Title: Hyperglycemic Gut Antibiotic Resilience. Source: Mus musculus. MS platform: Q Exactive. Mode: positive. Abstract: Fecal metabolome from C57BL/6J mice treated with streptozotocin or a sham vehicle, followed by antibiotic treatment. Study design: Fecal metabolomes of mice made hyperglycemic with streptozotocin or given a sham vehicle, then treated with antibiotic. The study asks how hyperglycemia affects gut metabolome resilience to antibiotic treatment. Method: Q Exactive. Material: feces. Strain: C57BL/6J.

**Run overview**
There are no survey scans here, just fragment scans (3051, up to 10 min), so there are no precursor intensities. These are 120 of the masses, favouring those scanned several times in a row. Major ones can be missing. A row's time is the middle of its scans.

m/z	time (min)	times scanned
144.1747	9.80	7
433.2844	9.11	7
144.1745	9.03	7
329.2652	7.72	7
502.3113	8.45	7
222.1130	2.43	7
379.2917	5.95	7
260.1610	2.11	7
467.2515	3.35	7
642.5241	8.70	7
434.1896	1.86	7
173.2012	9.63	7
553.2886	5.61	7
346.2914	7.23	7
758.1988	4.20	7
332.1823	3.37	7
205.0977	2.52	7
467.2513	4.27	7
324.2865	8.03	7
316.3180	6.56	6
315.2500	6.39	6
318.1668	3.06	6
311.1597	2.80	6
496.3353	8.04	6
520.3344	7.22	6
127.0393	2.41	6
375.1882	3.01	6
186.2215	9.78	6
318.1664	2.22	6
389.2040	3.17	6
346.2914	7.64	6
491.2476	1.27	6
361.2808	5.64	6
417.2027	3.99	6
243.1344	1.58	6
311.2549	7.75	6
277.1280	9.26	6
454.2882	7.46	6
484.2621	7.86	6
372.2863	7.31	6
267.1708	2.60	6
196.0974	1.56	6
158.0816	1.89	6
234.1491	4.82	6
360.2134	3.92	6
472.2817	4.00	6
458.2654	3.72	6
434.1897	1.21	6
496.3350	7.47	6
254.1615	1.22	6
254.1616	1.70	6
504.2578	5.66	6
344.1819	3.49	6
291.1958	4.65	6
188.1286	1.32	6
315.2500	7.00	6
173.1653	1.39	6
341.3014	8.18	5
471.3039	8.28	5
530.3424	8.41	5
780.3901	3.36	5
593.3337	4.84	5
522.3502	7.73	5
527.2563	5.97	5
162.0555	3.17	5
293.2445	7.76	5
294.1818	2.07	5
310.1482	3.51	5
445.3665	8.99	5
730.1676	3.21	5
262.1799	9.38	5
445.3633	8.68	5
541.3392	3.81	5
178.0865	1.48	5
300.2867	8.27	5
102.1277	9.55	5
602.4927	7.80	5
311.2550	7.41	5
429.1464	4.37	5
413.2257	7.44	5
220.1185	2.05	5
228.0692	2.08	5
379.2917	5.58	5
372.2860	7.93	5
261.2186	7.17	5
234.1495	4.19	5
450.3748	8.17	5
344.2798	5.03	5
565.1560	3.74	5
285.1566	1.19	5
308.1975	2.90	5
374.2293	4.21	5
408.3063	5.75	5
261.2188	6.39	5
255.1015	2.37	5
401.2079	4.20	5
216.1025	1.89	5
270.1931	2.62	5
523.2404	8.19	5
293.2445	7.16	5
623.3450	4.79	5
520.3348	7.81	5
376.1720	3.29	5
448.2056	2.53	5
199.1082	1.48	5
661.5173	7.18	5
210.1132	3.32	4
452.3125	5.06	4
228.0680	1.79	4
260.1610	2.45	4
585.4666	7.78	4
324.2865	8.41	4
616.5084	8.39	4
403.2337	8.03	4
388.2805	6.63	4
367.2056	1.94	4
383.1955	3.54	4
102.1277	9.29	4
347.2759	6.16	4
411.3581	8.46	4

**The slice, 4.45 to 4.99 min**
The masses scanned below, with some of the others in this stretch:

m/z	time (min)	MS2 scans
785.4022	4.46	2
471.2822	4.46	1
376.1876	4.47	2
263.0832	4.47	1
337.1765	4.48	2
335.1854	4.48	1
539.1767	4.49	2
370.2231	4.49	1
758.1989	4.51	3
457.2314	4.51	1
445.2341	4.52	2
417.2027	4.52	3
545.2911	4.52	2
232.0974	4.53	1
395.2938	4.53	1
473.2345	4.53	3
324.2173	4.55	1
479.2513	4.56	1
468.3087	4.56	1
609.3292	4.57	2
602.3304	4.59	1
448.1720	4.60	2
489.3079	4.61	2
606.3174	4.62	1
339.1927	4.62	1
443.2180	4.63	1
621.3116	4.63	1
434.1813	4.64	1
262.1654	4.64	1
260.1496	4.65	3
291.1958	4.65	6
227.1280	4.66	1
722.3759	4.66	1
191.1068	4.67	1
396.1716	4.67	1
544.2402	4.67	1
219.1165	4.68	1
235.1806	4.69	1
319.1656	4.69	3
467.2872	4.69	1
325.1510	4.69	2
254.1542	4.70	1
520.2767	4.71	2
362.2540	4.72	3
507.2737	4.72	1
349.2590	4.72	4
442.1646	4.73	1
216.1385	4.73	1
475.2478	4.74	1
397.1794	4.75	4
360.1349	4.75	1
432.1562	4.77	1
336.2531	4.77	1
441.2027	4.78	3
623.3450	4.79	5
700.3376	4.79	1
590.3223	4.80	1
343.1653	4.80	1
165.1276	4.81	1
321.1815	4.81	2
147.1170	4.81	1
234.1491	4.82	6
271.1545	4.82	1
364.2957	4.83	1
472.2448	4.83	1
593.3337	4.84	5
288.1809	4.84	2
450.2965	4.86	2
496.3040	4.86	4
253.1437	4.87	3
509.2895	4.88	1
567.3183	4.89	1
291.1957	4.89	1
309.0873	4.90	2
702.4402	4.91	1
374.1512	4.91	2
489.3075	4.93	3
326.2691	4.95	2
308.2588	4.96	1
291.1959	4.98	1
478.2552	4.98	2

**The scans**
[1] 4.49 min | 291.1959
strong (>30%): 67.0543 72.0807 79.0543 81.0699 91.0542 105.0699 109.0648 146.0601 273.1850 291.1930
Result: Losses from the precursor: H2O to 273.1850. Small ions: 72.0807 C4H10N+. No confident formula. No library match.

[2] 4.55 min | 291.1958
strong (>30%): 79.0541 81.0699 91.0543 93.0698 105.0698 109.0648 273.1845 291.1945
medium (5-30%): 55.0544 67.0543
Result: Losses from the precursor: H2O to 273.1845. Small ions: 55.0544 C4H7+. No confident formula. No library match.

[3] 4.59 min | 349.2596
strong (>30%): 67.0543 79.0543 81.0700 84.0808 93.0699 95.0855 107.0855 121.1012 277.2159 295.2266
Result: Losses from the precursor: 3 H2O to 295.2266. Small ions: 84.0808 C5H10N+. Commonly read as 84.0808 (lysine or pipecolate immonium), though other structures fit. Candidate ion formulas, none certain: C19H33N4O2+, score 0.12. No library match.

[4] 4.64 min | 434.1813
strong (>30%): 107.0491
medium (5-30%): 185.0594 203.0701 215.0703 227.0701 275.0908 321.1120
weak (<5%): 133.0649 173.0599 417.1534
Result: C22H28NO8+; most likely C22H24O8 as [M+NH4]+. No structure assigned. Confidence 0.98.
Assigned peaks:
m/z 107.0491 C7H7O+
m/z 133.0649 C9H9O+
m/z 173.0599 C11H9O2+
m/z 185.0594 C12H9O2+
m/z 203.0701 C12H11O3+
m/z 215.0703 C13H11O3+
m/z 227.0701 C14H11O3+
m/z 275.0908 C15H15O5+
m/z 321.1120 C20H17O4+
m/z 417.1534 C22H25O8+ (loss of NH3)

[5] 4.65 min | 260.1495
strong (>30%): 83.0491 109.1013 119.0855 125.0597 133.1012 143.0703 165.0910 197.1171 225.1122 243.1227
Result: C12H22NO5+; most likely C12H18O5 as [M+NH4]+. No structure assigned. Confidence 0.97.
Assigned peaks:
m/z 83.0491 C5H7O+
m/z 109.1013 C8H13+
m/z 119.0855 C9H11+
m/z 125.0597 C7H9O2+
m/z 133.1012 C10H13+
m/z 143.0703 C7H11O3+
m/z 165.0910 C10H13O2+
m/z 197.1171 C11H17O3+ (loss of CH5NO2)
m/z 225.1122 C12H17O4+ (loss of H2O + NH3)
m/z 243.1227 C12H19O5+ (loss of NH3)

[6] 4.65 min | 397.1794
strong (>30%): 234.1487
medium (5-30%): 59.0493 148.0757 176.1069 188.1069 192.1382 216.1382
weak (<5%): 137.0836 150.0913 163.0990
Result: Ion formula probably C19H29N2O5S+. Confidence 0.56.
Assigned peaks:
m/z 59.0493 C3H7O+
m/z 148.0757 C9H10NO+
m/z 150.0913 C9H12NO+
m/z 176.1069 C11H14NO+
m/z 188.1069 C12H14NO+
m/z 192.1382 C12H18NO+
m/z 216.1382 C14H18NO+
m/z 234.1487 C14H20NO2+

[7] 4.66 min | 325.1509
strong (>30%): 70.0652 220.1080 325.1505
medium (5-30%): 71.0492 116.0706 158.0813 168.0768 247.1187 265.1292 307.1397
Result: C14H21N4O5+; most likely C14H20N4O5 as [M+H]+. No structure assigned. Confidence 0.98. Class: Carboxylic acids and derivatives.
Assigned peaks:
m/z 70.0652 C4H8N+
m/z 71.0492 C4H7O+
m/z 116.0706 C5H10NO2+
m/z 158.0813 C7H12NO3+
m/z 168.0768 C7H10N3O2+
m/z 220.1080 C11H14N3O2+
m/z 247.1187 C12H15N4O2+ (loss of C2H6O3)
m/z 265.1292 C12H17N4O3+ (loss of C2H4O2)
m/z 307.1397 C14H19N4O4+ (loss of H2O)
m/z 325.1505 precursor

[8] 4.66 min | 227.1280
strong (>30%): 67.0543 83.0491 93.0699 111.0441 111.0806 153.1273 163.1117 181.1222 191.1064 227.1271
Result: The ion is C12H19O4+. Confidence 1.00.
Assigned peaks:
m/z 67.0543 C5H7+
m/z 83.0491 C5H7O+
m/z 93.0699 C7H9+
m/z 111.0441 C6H7O2+
m/z 111.0806 C7H11O+
m/z 153.1273 C10H17O+ (loss of C2H2O3)
m/z 163.1117 C11H15O+ (loss of CH2O2 + H2O)
m/z 181.1222 C11H17O2+ (loss of CH2O2)
m/z 191.1064 C12H15O2+ (loss of 2 H2O)
m/z 227.1271 precursor

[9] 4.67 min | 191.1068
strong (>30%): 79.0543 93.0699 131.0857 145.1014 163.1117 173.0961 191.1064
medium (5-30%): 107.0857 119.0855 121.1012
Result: The ion is C12H15O2+. A better scan would help confirm this. Confidence 0.98.
Assigned peaks:
m/z 79.0543 C6H7+
m/z 93.0699 C7H9+ (loss of C5H6O2)
m/z 107.0857 C8H11+ (loss of C4H4O2)
m/z 119.0855 C9H11+ (loss of C3H4O2)
m/z 121.1012 C9H13+ (loss of C3H2O2)
m/z 131.0857 C10H11+ (loss of C2H4O2)
m/z 145.1014 C11H13+ (loss of CH2O2)
m/z 163.1117 C11H15O+ (loss of CO)
m/z 173.0961 C12H13O+ (loss of H2O)
m/z 191.1064 precursor

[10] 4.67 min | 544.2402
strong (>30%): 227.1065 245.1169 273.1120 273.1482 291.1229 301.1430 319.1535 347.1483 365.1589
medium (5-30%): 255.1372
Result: C25H38NO12+; most likely C25H34O12 as [M+NH4]+. No structure assigned. Confidence 0.97.
Assigned peaks:
m/z 227.1065 C15H15O2+
m/z 245.1169 C15H17O3+
m/z 255.1372 C17H19O2+
m/z 273.1120 C16H17O4+
m/z 273.1482 C17H21O3+
m/z 291.1229 C16H19O5+
m/z 301.1430 C18H21O4+
m/z 319.1535 C18H23O5+
m/z 347.1483 C19H23O6+
m/z 365.1589 C19H25O7+
Chance of each structure for C25H34O12 [M+NH4]+:
C=C1CC23CC1(OC1OC(CO)C(O)C(O)C1O)CCC2C12CC(O)C(O)C(C)(C(=O)O1)C2C3C(=O)O 0.10
Phaseolus epsilon, C=C1CC23CC1(O)CCC2C12CC(OC4OC(CO)C(O)C(O)C4O)C(O)C(C)(C(=O)O1)C2C3C(=O)O 0.04
none of these 0.86

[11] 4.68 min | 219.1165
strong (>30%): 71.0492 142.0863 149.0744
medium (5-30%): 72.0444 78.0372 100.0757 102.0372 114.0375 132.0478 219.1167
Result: The ion is C9H19N2O2S+. Confidence 0.98. Class: Carboxylic acids and derivatives. Possibly formed in the source.
Assigned peaks:
m/z 71.0492 C4H7O+
m/z 72.0444 C3H6NO+
m/z 78.0372 C2H8NS+
m/z 100.0757 C5H10NO+
m/z 102.0372 C4H8NS+
m/z 114.0375 C5H8NS+
m/z 132.0478 C5H10NOS+ (loss of C4H9NO)
m/z 142.0863 C7H12NO2+ (loss of C2H7NS)
m/z 149.0744 C5H13N2OS+ (loss of C4H6O)
m/z 219.1167 precursor

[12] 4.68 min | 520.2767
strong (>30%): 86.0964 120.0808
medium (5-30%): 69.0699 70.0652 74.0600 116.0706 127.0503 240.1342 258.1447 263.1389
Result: C25H38N5O7+; most likely C25H37N5O7 as [M+H]+. No structure assigned. Confidence 0.99. Class: Carboxylic acids and derivatives.
Assigned peaks:
m/z 69.0699 C5H9+
m/z 70.0652 C4H8N+
m/z 74.0600 C3H8NO+
m/z 86.0964 C5H12N+
m/z 116.0706 C5H10NO2+
m/z 120.0808 C8H10N+
m/z 127.0503 C5H7N2O2+
m/z 240.1342 C11H18N3O3+
m/z 258.1447 C11H20N3O4+
m/z 263.1389 C14H19N2O3+

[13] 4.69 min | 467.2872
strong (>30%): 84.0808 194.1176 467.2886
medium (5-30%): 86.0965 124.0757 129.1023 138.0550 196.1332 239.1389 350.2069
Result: The ion is C23H39N4O6+. Confidence 0.97. Class: Carboxylic acids and derivatives.
Assigned peaks:
m/z 84.0808 C5H10N+
m/z 86.0965 C5H12N+
m/z 124.0757 C7H10NO+
m/z 129.1023 C6H13N2O+
m/z 138.0550 C7H8NO2+
m/z 194.1176 C11H16NO2+
m/z 196.1332 C11H18NO2+
m/z 239.1389 C12H19N2O3+
m/z 350.2069 C18H28N3O4+
m/z 467.2886 precursor

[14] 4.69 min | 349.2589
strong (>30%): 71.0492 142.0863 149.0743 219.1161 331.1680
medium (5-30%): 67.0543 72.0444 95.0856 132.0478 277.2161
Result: C18H37O6+; most likely C18H36O6 as [M+H]+. No structure assigned. Much of the strong signal is not assigned to this ion.

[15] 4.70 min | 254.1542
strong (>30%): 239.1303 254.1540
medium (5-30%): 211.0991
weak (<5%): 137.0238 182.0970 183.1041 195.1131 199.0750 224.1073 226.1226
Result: C17H20NO+; most likely C17H19NO as [M+H]+. No structure assigned. Confidence 0.71.
Assigned peaks:
m/z 224.1073 C15H14NO+ (loss of C2H6)
m/z 254.1540 precursor

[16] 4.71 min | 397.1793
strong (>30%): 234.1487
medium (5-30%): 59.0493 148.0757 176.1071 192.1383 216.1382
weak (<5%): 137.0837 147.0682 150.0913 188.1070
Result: Ion formula probably C19H29N2O5S+. Confidence 0.56.
Assigned peaks:
m/z 59.0493 C3H7O+
m/z 148.0757 C9H10NO+
m/z 150.0913 C9H12NO+
m/z 176.1071 C11H14NO+
m/z 188.1070 C12H14NO+
m/z 192.1383 C12H18NO+
m/z 216.1382 C14H18NO+
m/z 234.1487 C14H20NO2+

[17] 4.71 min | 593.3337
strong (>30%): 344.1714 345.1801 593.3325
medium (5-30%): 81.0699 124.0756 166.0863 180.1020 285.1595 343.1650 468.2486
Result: Ion formula probably C33H45N4O6+. A better scan would help confirm this. Confidence 0.71.
Assigned peaks:
m/z 81.0699 C6H9+
m/z 124.0756 C7H10NO+
m/z 166.0863 C9H12NO2+
m/z 180.1020 C10H14NO2+
m/z 285.1595 C17H21N2O2+
m/z 593.3325 precursor
Chance of each structure for C33H44N4O6 [M+H]+:
CCC1=C(C)C(CC2=NC(=Cc3[nH]c(CC4NC(=O)C(C)C4CC)c(C)c3CCC(=O)O)C(CCC(=O)O)=C2C)NC1=O (in silico) 0.10
none of these 0.90

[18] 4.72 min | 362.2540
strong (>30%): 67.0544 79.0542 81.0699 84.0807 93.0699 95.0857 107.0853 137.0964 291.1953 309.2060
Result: The ion is C18H36NO6+. A better scan would help confirm this. Confidence 0.98.
Assigned peaks:
m/z 67.0544 C5H7+
m/z 79.0542 C6H7+
m/z 81.0699 C6H9+
m/z 93.0699 C7H9+
m/z 95.0857 C7H11+
m/z 107.0853 C8H11+
m/z 137.0964 C9H13O+
m/z 291.1953 C18H27O3+
m/z 309.2060 C18H29O4+ (loss of 2 H2O + NH3)

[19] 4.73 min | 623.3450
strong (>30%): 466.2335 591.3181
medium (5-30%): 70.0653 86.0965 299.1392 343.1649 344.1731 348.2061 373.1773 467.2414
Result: Ion formula probably C34H47N4O7+. Confidence 0.72.
Assigned peaks:
m/z 70.0653 C4H8N+
m/z 86.0965 C5H12N+
m/z 299.1392 C17H19N2O3+
m/z 348.2061 C22H26N3O+
m/z 467.2414 C28H35O6+
m/z 591.3181 C33H43N4O6+ (loss of CH4O)

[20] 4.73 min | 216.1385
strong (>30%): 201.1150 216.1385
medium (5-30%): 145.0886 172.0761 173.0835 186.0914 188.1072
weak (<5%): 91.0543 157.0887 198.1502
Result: The ion is C14H18NO+. Confidence 0.98.
Assigned peaks:
m/z 172.0761 C11H10NO+ (loss of C3H8)
m/z 186.0914 C12H12NO+ (loss of C2H6)
m/z 188.1072 C12H14NO+ (loss of C2H4)
m/z 216.1385 precursor

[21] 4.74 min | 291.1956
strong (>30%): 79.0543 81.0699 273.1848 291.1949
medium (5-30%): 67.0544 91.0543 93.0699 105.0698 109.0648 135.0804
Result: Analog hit: FA 18:3;O2 | [M+H-H2O]+ | delta -2.0157 | -H2. Ion formula C18H27O3+. Treat the relationship as a lead only.
Assigned peaks:
m/z 67.0544 C5H7+
m/z 79.0543 C6H7+
m/z 81.0699 C6H9+
m/z 91.0543 C7H7+
m/z 93.0699 C7H9+
m/z 105.0698 C8H9+
m/z 109.0648 C7H9O+
m/z 135.0804 C9H11O+
m/z 273.1848 C18H25O2+ (loss of H2O)
m/z 291.1949 precursor

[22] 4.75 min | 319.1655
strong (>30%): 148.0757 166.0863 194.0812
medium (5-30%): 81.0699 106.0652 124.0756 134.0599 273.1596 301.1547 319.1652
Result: C17H23N2O4+; most likely C17H22N2O4 as [M+H]+. No structure assigned. Confidence 0.91.
Assigned peaks:
m/z 81.0699 C6H9+
m/z 106.0652 C7H8N+
m/z 124.0756 C7H10NO+
m/z 134.0599 C8H8NO+
m/z 148.0757 C9H10NO+
m/z 166.0863 C9H12NO2+
m/z 194.0812 C10H12NO3+
m/z 273.1596 C16H21N2O2+ (loss of CH2O2)
m/z 301.1547 C17H21N2O3+ (loss of H2O)
m/z 319.1652 precursor

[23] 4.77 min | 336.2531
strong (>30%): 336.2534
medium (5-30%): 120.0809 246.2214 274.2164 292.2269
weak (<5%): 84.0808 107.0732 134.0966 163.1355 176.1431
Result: The ion is C20H34NO3+. Confidence 0.99.
Assigned peaks:
m/z 84.0808 C5H10N+
m/z 120.0809 C8H10N+
m/z 134.0966 C9H12N+
m/z 176.1431 C12H18N+
m/z 246.2214 C17H28N+ (loss of C3H6O3)
m/z 274.2164 C18H28NO+ (loss of C2H6O2)
m/z 292.2269 C18H30NO2+ (loss of C2H4O)
m/z 336.2534 precursor

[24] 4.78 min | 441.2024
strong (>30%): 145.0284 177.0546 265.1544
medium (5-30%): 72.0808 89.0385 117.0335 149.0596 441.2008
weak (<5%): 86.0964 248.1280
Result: Formula C24H28N2O6, ion [M+H]+. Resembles Diferuloyl putrescine (N(CCCCNC(=O)C=Cc1ccc(O)c(OC)c1)C(=O)C=Cc1ccc(O)c(OC)c1) but not peak for peak; possibly an isomer. Compound class: Phenols.
Assigned peaks:
m/z 117.0335 C8H5O+
m/z 145.0284 C9H5O2+
m/z 149.0596 C9H9O2+
m/z 177.0546 C10H9O3+
m/z 248.1280 C14H18NO3+
m/z 265.1544 C14H21N2O3+
m/z 441.2008 precursor

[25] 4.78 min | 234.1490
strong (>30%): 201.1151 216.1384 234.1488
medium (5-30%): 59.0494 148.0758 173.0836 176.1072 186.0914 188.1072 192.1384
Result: The ion is C14H20NO2+. Confidence 0.93.
Assigned peaks:
m/z 59.0494 C3H7O+
m/z 148.0758 C9H10NO+ (loss of C5H10O)
m/z 176.1072 C11H14NO+ (loss of C3H6O)
m/z 186.0914 C12H12NO+
m/z 188.1072 C12H14NO+ (loss of C2H6O)
m/z 192.1384 C12H18NO+ (loss of C2H2O)
m/z 216.1384 C14H18NO+ (loss of H2O)
m/z 234.1488 precursor

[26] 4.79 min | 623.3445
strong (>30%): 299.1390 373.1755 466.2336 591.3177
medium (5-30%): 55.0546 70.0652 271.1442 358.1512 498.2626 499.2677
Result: C34H47N4O7+; most likely C34H46N4O7 as [M+H]+. No structure assigned. Confidence 0.75.
Assigned peaks:
m/z 55.0546 C4H7+
m/z 70.0652 C4H8N+
m/z 271.1442 C16H19N2O2+
m/z 299.1390 C17H19N2O3+
m/z 499.2677 C29H39O7+
m/z 591.3177 C33H43N4O6+ (loss of CH4O)

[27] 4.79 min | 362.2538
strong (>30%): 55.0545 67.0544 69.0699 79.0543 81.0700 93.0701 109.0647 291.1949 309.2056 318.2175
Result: The ion is C18H36NO6+. Confidence 1.00.
Assigned peaks:
m/z 55.0545 C4H7+
m/z 67.0544 C5H7+
m/z 69.0699 C5H9+
m/z 79.0543 C6H7+
m/z 81.0700 C6H9+
m/z 93.0701 C7H9+
m/z 109.0647 C7H9O+
m/z 291.1949 C18H27O3+
m/z 309.2056 C18H29O4+ (loss of 2 H2O + NH3)

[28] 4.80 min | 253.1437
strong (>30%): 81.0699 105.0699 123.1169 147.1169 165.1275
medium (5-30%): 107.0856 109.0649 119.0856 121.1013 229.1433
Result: The ion is C14H21O4+. Confidence 0.99.
Assigned peaks:
m/z 81.0699 C6H9+
m/z 105.0699 C8H9+
m/z 107.0856 C8H11+
m/z 109.0649 C7H9O+
m/z 119.0856 C9H11+
m/z 121.1013 C9H13+
m/z 123.1169 C9H15+
m/z 147.1169 C11H15+
m/z 165.1275 C11H17O+ (loss of C3H4O3)

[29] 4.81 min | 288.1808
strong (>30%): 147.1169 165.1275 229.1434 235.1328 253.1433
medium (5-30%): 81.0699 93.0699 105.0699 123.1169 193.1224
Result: C14H26NO5+; most likely C14H22O5 as [M+NH4]+. No structure assigned. Confidence 0.98.
Assigned peaks:
m/z 81.0699 C6H9+
m/z 93.0699 C7H9+
m/z 105.0699 C8H9+
m/z 123.1169 C9H15+
m/z 147.1169 C11H15+
m/z 165.1275 C11H17O+
m/z 193.1224 C12H17O2+
m/z 229.1434 C12H21O4+ (loss of C2H5NO)
m/z 235.1328 C14H19O3+ (loss of 2 H2O + NH3)
m/z 253.1433 C14H21O4+ (loss of H2O + NH3)

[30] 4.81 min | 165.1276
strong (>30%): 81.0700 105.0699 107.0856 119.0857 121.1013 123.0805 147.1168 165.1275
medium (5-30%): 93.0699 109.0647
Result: The ion is C11H17O+. Confidence 1.00. Class: Organooxygen compounds.
Assigned peaks:
m/z 81.0700 C6H9+ (loss of C5H8O)
m/z 93.0699 C7H9+ (loss of C4H8O)
m/z 105.0699 C8H9+ (loss of C3H8O)
m/z 107.0856 C8H11+ (loss of C3H6O)
m/z 109.0647 C7H9O+ (loss of C4H8)
m/z 119.0857 C9H11+ (loss of C2H6O)
m/z 121.1013 C9H13+ (loss of C2H4O)
m/z 123.0805 C8H11O+ (loss of C3H6)
m/z 147.1168 C11H15+ (loss of H2O)
m/z 165.1275 precursor

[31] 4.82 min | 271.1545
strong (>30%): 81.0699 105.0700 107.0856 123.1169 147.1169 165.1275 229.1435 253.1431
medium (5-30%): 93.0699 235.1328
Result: Appears at about the same time as scan 29, and together they fit one molecule, C14H22O5, as [M+NH4]+ there and [M+H]+ here. So this ion is probably C14H23O5+.
Assigned peaks:
m/z 81.0699 C6H9+
m/z 93.0699 C7H9+
m/z 105.0700 C8H9+
m/z 107.0856 C8H11+
m/z 123.1169 C9H15+
m/z 147.1169 C11H15+
m/z 165.1275 C11H17O+
m/z 229.1435 C12H21O4+ (loss of C2H2O)
m/z 235.1328 C14H19O3+ (loss of 2 H2O)
m/z 253.1431 C14H21O4+ (loss of H2O)

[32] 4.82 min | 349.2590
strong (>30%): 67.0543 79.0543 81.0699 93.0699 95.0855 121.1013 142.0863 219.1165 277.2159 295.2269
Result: Losses from the precursor: 3 H2O to 295.2269. No confident formula. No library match.

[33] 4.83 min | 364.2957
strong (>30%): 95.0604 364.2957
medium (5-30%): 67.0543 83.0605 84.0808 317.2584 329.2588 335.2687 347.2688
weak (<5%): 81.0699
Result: The ion is C21H38N3O2+. Confidence 0.97.
Assigned peaks:
m/z 67.0543 C5H7+
m/z 81.0699 C6H9+
m/z 83.0605 C4H7N2+
m/z 84.0808 C5H10N+
m/z 95.0604 C5H7N2+
m/z 317.2584 C20H33N2O+ (loss of CH5NO)
m/z 329.2588 C21H33N2O+ (loss of H2O + NH3)
m/z 335.2687 C20H35N2O2+ (loss of CH3N)
m/z 347.2688 C21H35N2O2+ (loss of NH3)
m/z 364.2957 precursor

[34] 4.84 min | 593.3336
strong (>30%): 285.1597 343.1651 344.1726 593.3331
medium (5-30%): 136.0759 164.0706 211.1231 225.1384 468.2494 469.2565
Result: Ion formula probably C33H45N4O6+. A better scan would help confirm this. Confidence 0.72.
Assigned peaks:
m/z 136.0759 C8H10NO+
m/z 164.0706 C9H10NO2+
m/z 211.1231 C14H15N2+
m/z 225.1384 C15H17N2+
m/z 285.1597 C17H21N2O2+
m/z 469.2565 C28H37O6+
m/z 593.3331 precursor
Chance of each structure for C33H44N4O6 [M+H]+:
CCC1=C(C)C(CC2=NC(=Cc3[nH]c(CC4NC(=O)C(C)C4CC)c(C)c3CCC(=O)O)C(CCC(=O)O)=C2C)NC1=O (in silico) 0.10
none of these 0.90

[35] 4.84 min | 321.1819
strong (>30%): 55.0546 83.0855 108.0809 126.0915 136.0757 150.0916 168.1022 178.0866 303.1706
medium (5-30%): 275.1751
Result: C17H25N2O4+; most likely C17H24N2O4 as [M+H]+. No structure assigned. A better scan would help confirm this. Confidence 0.84.
Assigned peaks:
m/z 55.0546 C4H7+
m/z 83.0855 C6H11+
m/z 108.0809 C7H10N+
m/z 126.0915 C7H12NO+
m/z 136.0757 C8H10NO+
m/z 150.0916 C9H12NO+
m/z 168.1022 C9H14NO2+
m/z 178.0866 C10H12NO2+
m/z 275.1751 C16H23N2O2+ (loss of CH2O2)
m/z 303.1706 C17H23N2O3+ (loss of H2O)

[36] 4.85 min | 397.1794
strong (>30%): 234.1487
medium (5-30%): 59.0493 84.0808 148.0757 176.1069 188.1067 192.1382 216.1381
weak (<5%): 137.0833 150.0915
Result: Ion formula probably C19H29N2O5S+. Confidence 0.56.
Assigned peaks:
m/z 59.0493 C3H7O+
m/z 84.0808 C5H10N+
m/z 148.0757 C9H10NO+
m/z 150.0915 C9H12NO+
m/z 176.1069 C11H14NO+
m/z 188.1067 C12H14NO+
m/z 192.1382 C12H18NO+
m/z 216.1381 C14H18NO+
m/z 234.1487 C14H20NO2+

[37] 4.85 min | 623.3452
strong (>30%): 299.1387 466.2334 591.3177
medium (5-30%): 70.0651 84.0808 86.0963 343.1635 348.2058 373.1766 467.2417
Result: C34H47N4O7+; most likely C34H46N4O7 as [M+H]+. No structure assigned. Confidence 0.74. Class: Tetrapyrroles and derivatives.
Assigned peaks:
m/z 70.0651 C4H8N+
m/z 84.0808 C5H10N+
m/z 86.0963 C5H12N+
m/z 299.1387 C17H19N2O3+
m/z 348.2058 C22H26N3O+
m/z 467.2417 C28H35O6+
m/z 591.3177 C33H43N4O6+ (loss of CH4O)

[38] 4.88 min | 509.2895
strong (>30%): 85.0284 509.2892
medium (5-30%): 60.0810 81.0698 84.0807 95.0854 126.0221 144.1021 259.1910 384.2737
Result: C23H45N2O8S+; most likely C23H44N2O8S as [M+H]+. No structure assigned. Confidence 0.97. Class: Fatty Acyls.
Assigned peaks:
m/z 60.0810 C3H10N+
m/z 81.0698 C6H9+
m/z 84.0807 C5H10N+
m/z 85.0284 C4H5O2+
m/z 95.0854 C7H11+
m/z 126.0221 C2H8NO3S+
m/z 144.1021 C7H14NO2+
m/z 259.1910 C14H27O4+
m/z 384.2737 C21H38NO5+
m/z 509.2892 precursor
Chance of each structure for C23H44N2O8S [M+H]+:
C[N+](C)(C)CC(CC(=O)[O-])OC(=O)CCCCCCCCCCCCC(=O)NCCS(=O)(=O)O (in silico) 0.22
none of these 0.78

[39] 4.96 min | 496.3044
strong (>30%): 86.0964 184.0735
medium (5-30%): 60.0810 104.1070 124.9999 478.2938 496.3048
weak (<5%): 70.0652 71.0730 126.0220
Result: Lipid PC 15:0 (C23H46NO8P, [M+H]+); chains and positions are not fixed. Confidence 0.94.
Assigned peaks:
m/z 60.0810 C3H10N+
m/z 86.0964 C5H12N+
m/z 104.1070 C5H14NO+
m/z 124.9999 C2H6O4P+
m/z 478.2938 C23H45NO7P+ (loss of H2O)
m/z 496.3048 precursor

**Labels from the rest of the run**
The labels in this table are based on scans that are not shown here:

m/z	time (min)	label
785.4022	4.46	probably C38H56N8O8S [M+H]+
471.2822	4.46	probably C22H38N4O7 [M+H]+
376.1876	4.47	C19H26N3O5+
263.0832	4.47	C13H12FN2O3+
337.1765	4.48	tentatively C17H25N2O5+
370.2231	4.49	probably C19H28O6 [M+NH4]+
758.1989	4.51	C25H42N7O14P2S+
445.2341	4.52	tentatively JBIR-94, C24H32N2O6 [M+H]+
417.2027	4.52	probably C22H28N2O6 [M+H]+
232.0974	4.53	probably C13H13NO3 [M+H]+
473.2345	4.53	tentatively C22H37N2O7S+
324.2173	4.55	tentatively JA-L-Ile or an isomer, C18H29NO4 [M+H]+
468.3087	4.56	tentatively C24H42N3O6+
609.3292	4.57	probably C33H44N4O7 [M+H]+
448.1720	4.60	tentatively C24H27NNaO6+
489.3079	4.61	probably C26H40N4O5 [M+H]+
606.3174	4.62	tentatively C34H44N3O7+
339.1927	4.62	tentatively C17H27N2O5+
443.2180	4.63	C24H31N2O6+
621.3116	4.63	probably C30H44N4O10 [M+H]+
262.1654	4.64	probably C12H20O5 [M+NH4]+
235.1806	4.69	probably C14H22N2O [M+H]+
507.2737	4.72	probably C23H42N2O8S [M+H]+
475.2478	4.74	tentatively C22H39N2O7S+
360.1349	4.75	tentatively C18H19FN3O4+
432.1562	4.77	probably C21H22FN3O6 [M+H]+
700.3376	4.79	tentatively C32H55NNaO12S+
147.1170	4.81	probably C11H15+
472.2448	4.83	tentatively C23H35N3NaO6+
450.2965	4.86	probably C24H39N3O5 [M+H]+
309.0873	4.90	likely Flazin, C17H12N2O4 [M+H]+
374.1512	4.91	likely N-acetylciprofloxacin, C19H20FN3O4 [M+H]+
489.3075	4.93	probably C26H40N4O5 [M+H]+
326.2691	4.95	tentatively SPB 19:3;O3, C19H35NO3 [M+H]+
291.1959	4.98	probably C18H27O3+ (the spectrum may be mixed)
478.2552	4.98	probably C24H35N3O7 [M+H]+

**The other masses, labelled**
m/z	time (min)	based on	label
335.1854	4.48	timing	probably [M+H-H2O]+ of the molecule that gives 370.2231 (C19H28O6)
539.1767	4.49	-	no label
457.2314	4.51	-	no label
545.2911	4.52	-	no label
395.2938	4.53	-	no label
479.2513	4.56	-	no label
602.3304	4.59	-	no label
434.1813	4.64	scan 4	probably C22H24O8 [M+NH4]+
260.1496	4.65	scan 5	probably C12H18O5 [M+NH4]+
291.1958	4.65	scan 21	C18H27O3+
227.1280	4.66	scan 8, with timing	probably [M+H-H2O]+ of the molecule that gives 262.1654 (C12H20O5)
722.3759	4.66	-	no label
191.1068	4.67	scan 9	probably C12H15O2+
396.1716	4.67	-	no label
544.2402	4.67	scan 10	probably C25H34O12 [M+NH4]+
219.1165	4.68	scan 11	C9H19N2O2S+
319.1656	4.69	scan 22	probably C17H22N2O4 [M+H]+
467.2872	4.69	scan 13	C23H39N4O6+
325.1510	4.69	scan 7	probably C14H20N4O5 [M+H]+
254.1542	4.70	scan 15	probably C17H19NO [M+H]+
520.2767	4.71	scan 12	probably C25H37N5O7 [M+H]+
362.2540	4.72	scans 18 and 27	probably C18H36NO6+
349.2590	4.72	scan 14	probably C18H36O6 [M+H]+ (the spectrum may be mixed)
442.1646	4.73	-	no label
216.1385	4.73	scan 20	C14H18NO+
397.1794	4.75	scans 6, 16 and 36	tentatively C19H29N2O5S+
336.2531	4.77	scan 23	C20H34NO3+
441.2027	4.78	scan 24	tentatively Diferuloyl putrescine or an isomer, C24H28N2O6 [M+H]+
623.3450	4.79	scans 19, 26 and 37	probably C34H46N4O7 [M+H]+
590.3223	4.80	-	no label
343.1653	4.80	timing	probably [M+Na]+ of the molecule that gives 321.1815 (C17H24N2O4)
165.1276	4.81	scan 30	C11H17O+
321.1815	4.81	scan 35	probably C17H24N2O4 [M+H]+
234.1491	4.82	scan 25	C14H20NO2+
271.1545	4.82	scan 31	probably C14H22O5 [M+H]+
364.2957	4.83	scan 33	C21H38N3O2+
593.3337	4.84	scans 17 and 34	tentatively C33H45N4O6+
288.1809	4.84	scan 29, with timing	probably [M+NH4]+ of the molecule that gives 271.1545 (C14H22O5)
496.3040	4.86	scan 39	PC 15:0, C23H46NO8P [M+H]+
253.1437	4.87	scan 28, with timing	probably [M+H-H2O]+ of the molecule that gives 271.1545 (C14H22O5)
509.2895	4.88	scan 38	probably C23H44N2O8S [M+H]+
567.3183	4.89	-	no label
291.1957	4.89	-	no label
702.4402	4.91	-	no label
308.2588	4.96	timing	probably [M+H-H2O]+ of the molecule that gives 326.2691 (tentatively SPB 19:3;O3)

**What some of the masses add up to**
- At 4.49 min, 2 masses probably come from one molecule, C19H28O6: 370.2231 [M+NH4]+ and 335.1854 [M+H-H2O]+.
- At 4.64 min, 2 masses probably come from one molecule, C12H20O5: 262.1654 [M+NH4]+ and 227.1280 [M+H-H2O]+.
- At 4.81 min, 2 masses probably come from one molecule, C17H24N2O4: 321.1815 [M+H]+ and 343.1653 [M+Na]+.
- At 4.82 min, 3 masses probably come from one molecule, C14H22O5: 271.1545 [M+H]+, 288.1809 [M+NH4]+ and 253.1437 [M+H-H2O]+.
- At 4.95 min, 2 masses probably come from one molecule, tentatively SPB 19:3;O3 (C19H35NO3): 326.2691 [M+H]+ and 308.2588 [M+H-H2O]+.